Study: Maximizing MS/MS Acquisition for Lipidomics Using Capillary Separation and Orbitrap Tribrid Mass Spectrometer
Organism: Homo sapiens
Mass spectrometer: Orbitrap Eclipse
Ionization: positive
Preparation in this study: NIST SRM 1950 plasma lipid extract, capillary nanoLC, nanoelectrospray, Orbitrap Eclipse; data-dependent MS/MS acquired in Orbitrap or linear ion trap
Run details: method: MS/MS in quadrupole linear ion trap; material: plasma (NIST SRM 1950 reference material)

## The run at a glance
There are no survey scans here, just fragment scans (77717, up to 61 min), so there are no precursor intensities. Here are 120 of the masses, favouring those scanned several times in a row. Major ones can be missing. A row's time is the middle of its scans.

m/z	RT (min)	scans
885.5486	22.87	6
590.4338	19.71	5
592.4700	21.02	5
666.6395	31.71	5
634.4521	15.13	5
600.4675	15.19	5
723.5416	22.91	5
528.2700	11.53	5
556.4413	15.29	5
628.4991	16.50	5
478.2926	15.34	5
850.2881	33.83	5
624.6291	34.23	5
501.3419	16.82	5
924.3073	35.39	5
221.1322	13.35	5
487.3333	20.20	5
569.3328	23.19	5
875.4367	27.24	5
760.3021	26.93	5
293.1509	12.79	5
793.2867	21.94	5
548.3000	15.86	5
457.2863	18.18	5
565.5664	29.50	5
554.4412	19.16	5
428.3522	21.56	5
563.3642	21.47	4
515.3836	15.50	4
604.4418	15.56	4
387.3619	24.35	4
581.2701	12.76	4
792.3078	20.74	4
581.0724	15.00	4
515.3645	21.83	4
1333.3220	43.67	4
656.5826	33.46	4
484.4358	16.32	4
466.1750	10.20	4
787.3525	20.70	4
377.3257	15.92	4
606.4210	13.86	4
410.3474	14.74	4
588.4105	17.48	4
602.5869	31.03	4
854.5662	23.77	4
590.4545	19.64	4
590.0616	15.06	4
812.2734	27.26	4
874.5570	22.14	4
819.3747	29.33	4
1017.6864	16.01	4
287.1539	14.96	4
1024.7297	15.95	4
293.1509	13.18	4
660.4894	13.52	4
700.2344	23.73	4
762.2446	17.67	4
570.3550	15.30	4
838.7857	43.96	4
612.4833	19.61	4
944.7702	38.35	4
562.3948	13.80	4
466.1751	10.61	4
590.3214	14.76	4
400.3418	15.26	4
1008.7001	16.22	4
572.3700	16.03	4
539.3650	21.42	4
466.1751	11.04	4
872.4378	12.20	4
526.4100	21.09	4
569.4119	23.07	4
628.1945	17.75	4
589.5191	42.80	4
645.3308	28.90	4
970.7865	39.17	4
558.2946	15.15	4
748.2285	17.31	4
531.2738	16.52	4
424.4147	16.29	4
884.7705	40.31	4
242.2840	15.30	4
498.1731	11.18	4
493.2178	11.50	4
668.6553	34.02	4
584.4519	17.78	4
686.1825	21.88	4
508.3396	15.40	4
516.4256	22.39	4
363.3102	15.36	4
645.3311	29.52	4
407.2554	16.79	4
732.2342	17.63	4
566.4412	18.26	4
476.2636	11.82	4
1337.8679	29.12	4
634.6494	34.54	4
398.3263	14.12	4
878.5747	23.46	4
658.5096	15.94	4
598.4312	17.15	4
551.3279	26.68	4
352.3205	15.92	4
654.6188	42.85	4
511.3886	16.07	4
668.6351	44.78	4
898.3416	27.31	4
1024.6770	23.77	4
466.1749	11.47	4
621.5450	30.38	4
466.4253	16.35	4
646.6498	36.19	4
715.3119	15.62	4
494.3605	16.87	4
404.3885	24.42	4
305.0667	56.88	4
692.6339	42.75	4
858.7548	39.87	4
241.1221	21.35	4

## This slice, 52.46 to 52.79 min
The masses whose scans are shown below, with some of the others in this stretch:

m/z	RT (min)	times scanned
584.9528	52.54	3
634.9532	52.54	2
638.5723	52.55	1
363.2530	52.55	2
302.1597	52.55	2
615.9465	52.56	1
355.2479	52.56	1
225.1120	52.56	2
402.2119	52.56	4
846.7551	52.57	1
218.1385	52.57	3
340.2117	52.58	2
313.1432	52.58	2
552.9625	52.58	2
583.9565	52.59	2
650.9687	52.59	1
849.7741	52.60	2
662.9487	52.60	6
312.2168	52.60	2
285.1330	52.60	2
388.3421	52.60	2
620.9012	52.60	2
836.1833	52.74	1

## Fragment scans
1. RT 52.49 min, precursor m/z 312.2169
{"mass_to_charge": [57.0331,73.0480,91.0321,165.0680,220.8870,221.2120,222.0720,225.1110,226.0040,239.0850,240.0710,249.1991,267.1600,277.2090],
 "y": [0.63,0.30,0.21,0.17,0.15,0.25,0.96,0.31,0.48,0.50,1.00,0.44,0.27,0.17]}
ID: Tentative composition C17H30NO4+. Some main peaks are unassigned, so the spectrum may be mixed.

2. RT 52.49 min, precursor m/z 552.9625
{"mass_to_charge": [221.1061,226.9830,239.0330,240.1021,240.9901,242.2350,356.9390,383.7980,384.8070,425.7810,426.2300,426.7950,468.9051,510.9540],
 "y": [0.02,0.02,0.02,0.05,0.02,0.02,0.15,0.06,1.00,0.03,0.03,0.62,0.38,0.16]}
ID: Reads as inorganic or metal-containing ion. (p = 0.65)

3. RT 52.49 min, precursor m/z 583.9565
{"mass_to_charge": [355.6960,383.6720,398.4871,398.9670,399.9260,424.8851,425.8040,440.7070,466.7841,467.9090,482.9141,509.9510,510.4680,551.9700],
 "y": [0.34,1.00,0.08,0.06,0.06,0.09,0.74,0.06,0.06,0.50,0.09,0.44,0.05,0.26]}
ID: Reads as inorganic or metal-containing ion. (p = 0.65)

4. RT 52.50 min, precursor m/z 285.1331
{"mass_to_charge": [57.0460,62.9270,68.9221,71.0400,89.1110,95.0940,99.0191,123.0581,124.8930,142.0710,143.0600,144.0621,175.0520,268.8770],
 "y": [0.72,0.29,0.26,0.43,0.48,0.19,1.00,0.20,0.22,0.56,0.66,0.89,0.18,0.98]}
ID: No formula scored well. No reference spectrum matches.

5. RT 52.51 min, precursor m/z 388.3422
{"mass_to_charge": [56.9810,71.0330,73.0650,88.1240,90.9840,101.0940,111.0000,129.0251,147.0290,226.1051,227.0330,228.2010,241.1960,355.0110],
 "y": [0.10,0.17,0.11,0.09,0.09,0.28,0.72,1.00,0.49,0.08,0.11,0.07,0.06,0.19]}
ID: Tentative composition C22H46NO4+. Some main peaks are unassigned, so the spectrum may be mixed.

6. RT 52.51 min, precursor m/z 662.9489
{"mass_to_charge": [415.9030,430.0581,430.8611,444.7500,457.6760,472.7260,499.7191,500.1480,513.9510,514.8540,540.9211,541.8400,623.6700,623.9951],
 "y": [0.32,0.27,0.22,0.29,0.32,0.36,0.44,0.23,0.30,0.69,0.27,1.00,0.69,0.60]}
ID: Reads as inorganic or metal-containing ion. (p = 0.65)

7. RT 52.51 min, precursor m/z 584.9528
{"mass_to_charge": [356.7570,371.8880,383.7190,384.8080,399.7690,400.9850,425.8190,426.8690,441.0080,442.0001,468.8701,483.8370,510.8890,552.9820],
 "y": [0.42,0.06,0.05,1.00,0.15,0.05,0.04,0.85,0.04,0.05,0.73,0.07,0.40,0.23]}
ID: Reads as inorganic or metal-containing ion. (p = 0.65)

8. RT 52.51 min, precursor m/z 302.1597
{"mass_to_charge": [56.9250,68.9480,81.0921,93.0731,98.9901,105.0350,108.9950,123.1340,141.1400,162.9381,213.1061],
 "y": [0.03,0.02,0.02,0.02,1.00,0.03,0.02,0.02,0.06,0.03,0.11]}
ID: Tentative composition C14H24NO6+. A better scan would help confirm this. Some main peaks are unassigned, so the spectrum may be mixed.

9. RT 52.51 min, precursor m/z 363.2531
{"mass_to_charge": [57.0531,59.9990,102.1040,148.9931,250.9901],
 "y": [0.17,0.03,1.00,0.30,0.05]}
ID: Tentative composition C22H35O4+. (p = 0.59).
Structure candidates for C22H34O4 [M+H]+, most likely first: Diheptyl phthalate, CCCCCCCOC(=O)c1ccccc1C(=O)OCCCCCCC, p=20%; none of these, p=80%

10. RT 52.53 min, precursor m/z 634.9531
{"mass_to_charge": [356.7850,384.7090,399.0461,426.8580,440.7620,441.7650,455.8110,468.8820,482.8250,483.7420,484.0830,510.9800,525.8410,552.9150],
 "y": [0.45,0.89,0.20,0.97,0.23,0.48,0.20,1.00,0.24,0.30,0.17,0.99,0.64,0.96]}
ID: Reads as inorganic or metal-containing ion. (p = 0.65)

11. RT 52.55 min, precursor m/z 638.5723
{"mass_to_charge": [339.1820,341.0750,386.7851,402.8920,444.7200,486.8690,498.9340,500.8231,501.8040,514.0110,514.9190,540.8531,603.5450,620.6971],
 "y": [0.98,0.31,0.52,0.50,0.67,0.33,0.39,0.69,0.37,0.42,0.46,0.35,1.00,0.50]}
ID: Tentative composition C39H76NO5+. Some main peaks are unassigned, so the spectrum may be mixed.

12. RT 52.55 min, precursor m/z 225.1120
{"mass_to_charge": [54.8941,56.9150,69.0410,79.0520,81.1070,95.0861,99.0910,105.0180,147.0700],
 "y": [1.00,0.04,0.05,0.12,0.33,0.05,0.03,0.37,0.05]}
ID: Ion formula C12H17O4+; adduct and structure open. A better scan would help confirm this.

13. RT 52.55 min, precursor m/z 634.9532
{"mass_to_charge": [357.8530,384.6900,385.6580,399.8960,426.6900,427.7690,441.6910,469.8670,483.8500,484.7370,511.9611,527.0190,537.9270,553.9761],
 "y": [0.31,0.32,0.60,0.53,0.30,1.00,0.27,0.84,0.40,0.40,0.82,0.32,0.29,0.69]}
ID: Reads as inorganic or metal-containing ion. (p = 0.65)

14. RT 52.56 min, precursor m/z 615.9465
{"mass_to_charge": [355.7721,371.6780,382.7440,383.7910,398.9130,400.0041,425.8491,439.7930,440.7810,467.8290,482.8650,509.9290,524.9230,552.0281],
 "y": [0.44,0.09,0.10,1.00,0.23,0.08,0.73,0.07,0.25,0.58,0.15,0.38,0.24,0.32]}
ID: Reads as inorganic or metal-containing ion. (p = 0.65)

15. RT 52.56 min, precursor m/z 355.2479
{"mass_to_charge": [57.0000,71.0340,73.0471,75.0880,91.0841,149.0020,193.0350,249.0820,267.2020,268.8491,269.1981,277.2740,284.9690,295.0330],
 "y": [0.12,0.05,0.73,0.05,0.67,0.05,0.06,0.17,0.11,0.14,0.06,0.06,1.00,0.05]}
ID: Reads as siloxane background ion. A better scan would help confirm this. (p = 0.93)

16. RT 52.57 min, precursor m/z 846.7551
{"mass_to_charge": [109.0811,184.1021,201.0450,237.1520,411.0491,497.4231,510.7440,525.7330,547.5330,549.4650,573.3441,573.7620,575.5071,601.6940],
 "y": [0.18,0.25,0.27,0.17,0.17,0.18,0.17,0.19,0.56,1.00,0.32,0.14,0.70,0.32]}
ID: Tentative composition C53H100NO6+.

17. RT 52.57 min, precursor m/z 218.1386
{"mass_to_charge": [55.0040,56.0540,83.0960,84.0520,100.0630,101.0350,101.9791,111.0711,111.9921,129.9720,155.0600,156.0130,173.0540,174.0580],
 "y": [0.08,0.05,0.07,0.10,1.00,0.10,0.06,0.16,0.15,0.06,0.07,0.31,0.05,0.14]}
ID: Tentative composition C10H20NO4+. Some main peaks are unassigned, so the spectrum may be mixed.

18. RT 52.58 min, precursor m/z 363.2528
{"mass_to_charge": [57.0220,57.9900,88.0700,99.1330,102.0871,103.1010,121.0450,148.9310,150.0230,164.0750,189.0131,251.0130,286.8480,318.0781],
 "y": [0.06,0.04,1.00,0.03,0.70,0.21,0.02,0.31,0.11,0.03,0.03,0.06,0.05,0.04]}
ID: Tentative composition C22H35O4+. Some main peaks are unassigned, so the spectrum may be mixed.

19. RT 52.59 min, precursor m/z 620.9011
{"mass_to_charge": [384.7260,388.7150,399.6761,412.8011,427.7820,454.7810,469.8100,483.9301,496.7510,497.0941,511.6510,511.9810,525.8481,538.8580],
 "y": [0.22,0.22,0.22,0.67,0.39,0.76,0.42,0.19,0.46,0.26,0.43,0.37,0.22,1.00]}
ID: Reads as inorganic or metal-containing ion. (p = 0.65)

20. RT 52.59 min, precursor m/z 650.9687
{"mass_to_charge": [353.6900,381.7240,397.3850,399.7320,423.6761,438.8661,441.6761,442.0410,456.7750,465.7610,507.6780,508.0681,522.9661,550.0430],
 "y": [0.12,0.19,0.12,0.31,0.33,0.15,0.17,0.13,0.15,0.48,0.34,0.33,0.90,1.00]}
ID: Reads as inorganic or metal-containing ion. (p = 0.65)

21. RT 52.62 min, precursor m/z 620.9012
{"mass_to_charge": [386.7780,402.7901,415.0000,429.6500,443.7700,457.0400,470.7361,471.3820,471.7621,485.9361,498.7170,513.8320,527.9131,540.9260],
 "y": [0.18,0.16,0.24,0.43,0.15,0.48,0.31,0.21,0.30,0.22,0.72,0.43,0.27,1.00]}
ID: Reads as inorganic or metal-containing ion. (p = 0.65)

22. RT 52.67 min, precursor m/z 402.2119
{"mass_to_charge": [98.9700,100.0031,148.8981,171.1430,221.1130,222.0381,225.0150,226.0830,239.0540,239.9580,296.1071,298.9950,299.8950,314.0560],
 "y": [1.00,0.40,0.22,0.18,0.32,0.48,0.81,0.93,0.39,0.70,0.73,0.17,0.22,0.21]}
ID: Reads as siloxane background ion. A better scan would help confirm this. (p = 0.93)

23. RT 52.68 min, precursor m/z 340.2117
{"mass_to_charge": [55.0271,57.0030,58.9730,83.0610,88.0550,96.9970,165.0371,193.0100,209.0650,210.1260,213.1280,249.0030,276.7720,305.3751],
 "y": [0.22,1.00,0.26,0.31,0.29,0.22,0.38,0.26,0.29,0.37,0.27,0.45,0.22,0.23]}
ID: Tentative composition C18H30NO5+. A better scan would help confirm this. Some main peaks are unassigned, so the spectrum may be mixed.

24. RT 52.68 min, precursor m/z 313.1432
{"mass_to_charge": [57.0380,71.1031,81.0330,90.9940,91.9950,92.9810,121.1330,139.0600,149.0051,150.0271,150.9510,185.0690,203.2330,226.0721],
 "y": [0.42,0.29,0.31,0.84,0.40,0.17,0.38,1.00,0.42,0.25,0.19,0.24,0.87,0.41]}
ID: No formula scored well. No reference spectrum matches.

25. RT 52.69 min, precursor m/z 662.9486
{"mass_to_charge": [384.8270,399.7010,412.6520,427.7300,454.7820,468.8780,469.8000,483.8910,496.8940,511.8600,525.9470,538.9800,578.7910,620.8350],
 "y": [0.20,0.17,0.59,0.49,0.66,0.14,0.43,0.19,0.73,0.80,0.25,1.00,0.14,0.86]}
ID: Reads as inorganic or metal-containing ion. (p = 0.65)

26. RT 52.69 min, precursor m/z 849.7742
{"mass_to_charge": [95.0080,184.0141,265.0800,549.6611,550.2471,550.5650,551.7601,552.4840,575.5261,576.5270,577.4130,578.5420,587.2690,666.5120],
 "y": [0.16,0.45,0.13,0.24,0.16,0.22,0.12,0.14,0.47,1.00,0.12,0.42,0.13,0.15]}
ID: Tentative composition C53H102NO6+. What was isolated is the M+1 isotope of that ion.

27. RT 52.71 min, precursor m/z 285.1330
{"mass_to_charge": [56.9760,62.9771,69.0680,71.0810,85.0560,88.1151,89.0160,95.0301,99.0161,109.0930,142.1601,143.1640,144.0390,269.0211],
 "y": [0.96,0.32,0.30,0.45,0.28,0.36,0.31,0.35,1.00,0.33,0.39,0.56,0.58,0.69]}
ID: No formula scored well. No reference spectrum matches.

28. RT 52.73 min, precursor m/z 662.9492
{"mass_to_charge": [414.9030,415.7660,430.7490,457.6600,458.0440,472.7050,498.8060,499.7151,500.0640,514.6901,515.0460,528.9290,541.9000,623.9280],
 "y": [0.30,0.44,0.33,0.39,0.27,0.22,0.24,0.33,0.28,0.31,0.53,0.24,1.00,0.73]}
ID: Reads as inorganic or metal-containing ion. (p = 0.65)

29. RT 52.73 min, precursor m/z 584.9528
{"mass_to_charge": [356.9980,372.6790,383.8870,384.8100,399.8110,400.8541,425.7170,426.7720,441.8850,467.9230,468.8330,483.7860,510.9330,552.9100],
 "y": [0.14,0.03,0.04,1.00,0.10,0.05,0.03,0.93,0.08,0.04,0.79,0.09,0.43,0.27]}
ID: Reads as inorganic or metal-containing ion. (p = 0.65)

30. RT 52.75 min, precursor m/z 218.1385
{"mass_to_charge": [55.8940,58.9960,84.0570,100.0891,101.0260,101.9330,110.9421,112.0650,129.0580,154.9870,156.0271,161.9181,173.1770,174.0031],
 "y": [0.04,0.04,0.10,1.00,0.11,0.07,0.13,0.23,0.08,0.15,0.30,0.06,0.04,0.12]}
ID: Tentative composition C10H20NO4+.

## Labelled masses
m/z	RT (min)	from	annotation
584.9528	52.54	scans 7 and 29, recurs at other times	probably an inorganic or metal-containing ion (perhaps background, or a peak's tail)
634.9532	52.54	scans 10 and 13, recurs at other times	probably an inorganic or metal-containing ion (perhaps background, or a peak's tail)
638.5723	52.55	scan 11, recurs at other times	tentatively C39H76NO5+ (the spectrum may be mixed) (perhaps background, or a peak's tail)
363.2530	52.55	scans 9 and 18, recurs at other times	tentatively C22H35O4+ (perhaps background, or a peak's tail)
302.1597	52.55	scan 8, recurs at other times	tentatively C14H24NO6+ (the spectrum may be mixed) (perhaps background, or a peak's tail)
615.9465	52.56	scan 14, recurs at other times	probably an inorganic or metal-containing ion (perhaps background, or a peak's tail)
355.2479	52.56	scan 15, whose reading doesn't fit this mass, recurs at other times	unassigned (perhaps background, or a peak's tail)
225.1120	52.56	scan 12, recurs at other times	probably C12H17O4+ (perhaps background, or a peak's tail)
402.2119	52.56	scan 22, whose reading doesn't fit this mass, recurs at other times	unassigned (perhaps background, or a peak's tail)
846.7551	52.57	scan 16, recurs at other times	tentatively C53H100NO6+ (perhaps background, or a peak's tail)
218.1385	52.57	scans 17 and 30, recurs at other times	tentatively C10H20NO4+ (the spectrum may be mixed) (perhaps background, or a peak's tail)
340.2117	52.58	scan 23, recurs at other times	tentatively C18H30NO5+ (the spectrum may be mixed) (perhaps background, or a peak's tail)
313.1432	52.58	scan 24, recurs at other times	unassigned (perhaps background, or a peak's tail)
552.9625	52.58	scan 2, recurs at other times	probably an inorganic or metal-containing ion (perhaps background, or a peak's tail)
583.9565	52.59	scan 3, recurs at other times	probably an inorganic or metal-containing ion (perhaps background, or a peak's tail)
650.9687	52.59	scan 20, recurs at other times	probably an inorganic or metal-containing ion (perhaps background, or a peak's tail)
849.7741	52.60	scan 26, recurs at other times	perhaps an isotope peak of C53H102NO6+ (perhaps background, or a peak's tail)
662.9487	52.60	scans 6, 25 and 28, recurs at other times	probably an inorganic or metal-containing ion (perhaps background, or a peak's tail)
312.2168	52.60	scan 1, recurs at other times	tentatively C17H30NO4+ (the spectrum may be mixed) (perhaps background, or a peak's tail)
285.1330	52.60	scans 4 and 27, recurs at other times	unassigned (perhaps background, or a peak's tail)
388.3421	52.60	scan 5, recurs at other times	tentatively C22H46NO4+ (the spectrum may be mixed) (perhaps background, or a peak's tail)
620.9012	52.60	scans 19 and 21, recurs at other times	probably an inorganic or metal-containing ion (perhaps background, or a peak's tail)
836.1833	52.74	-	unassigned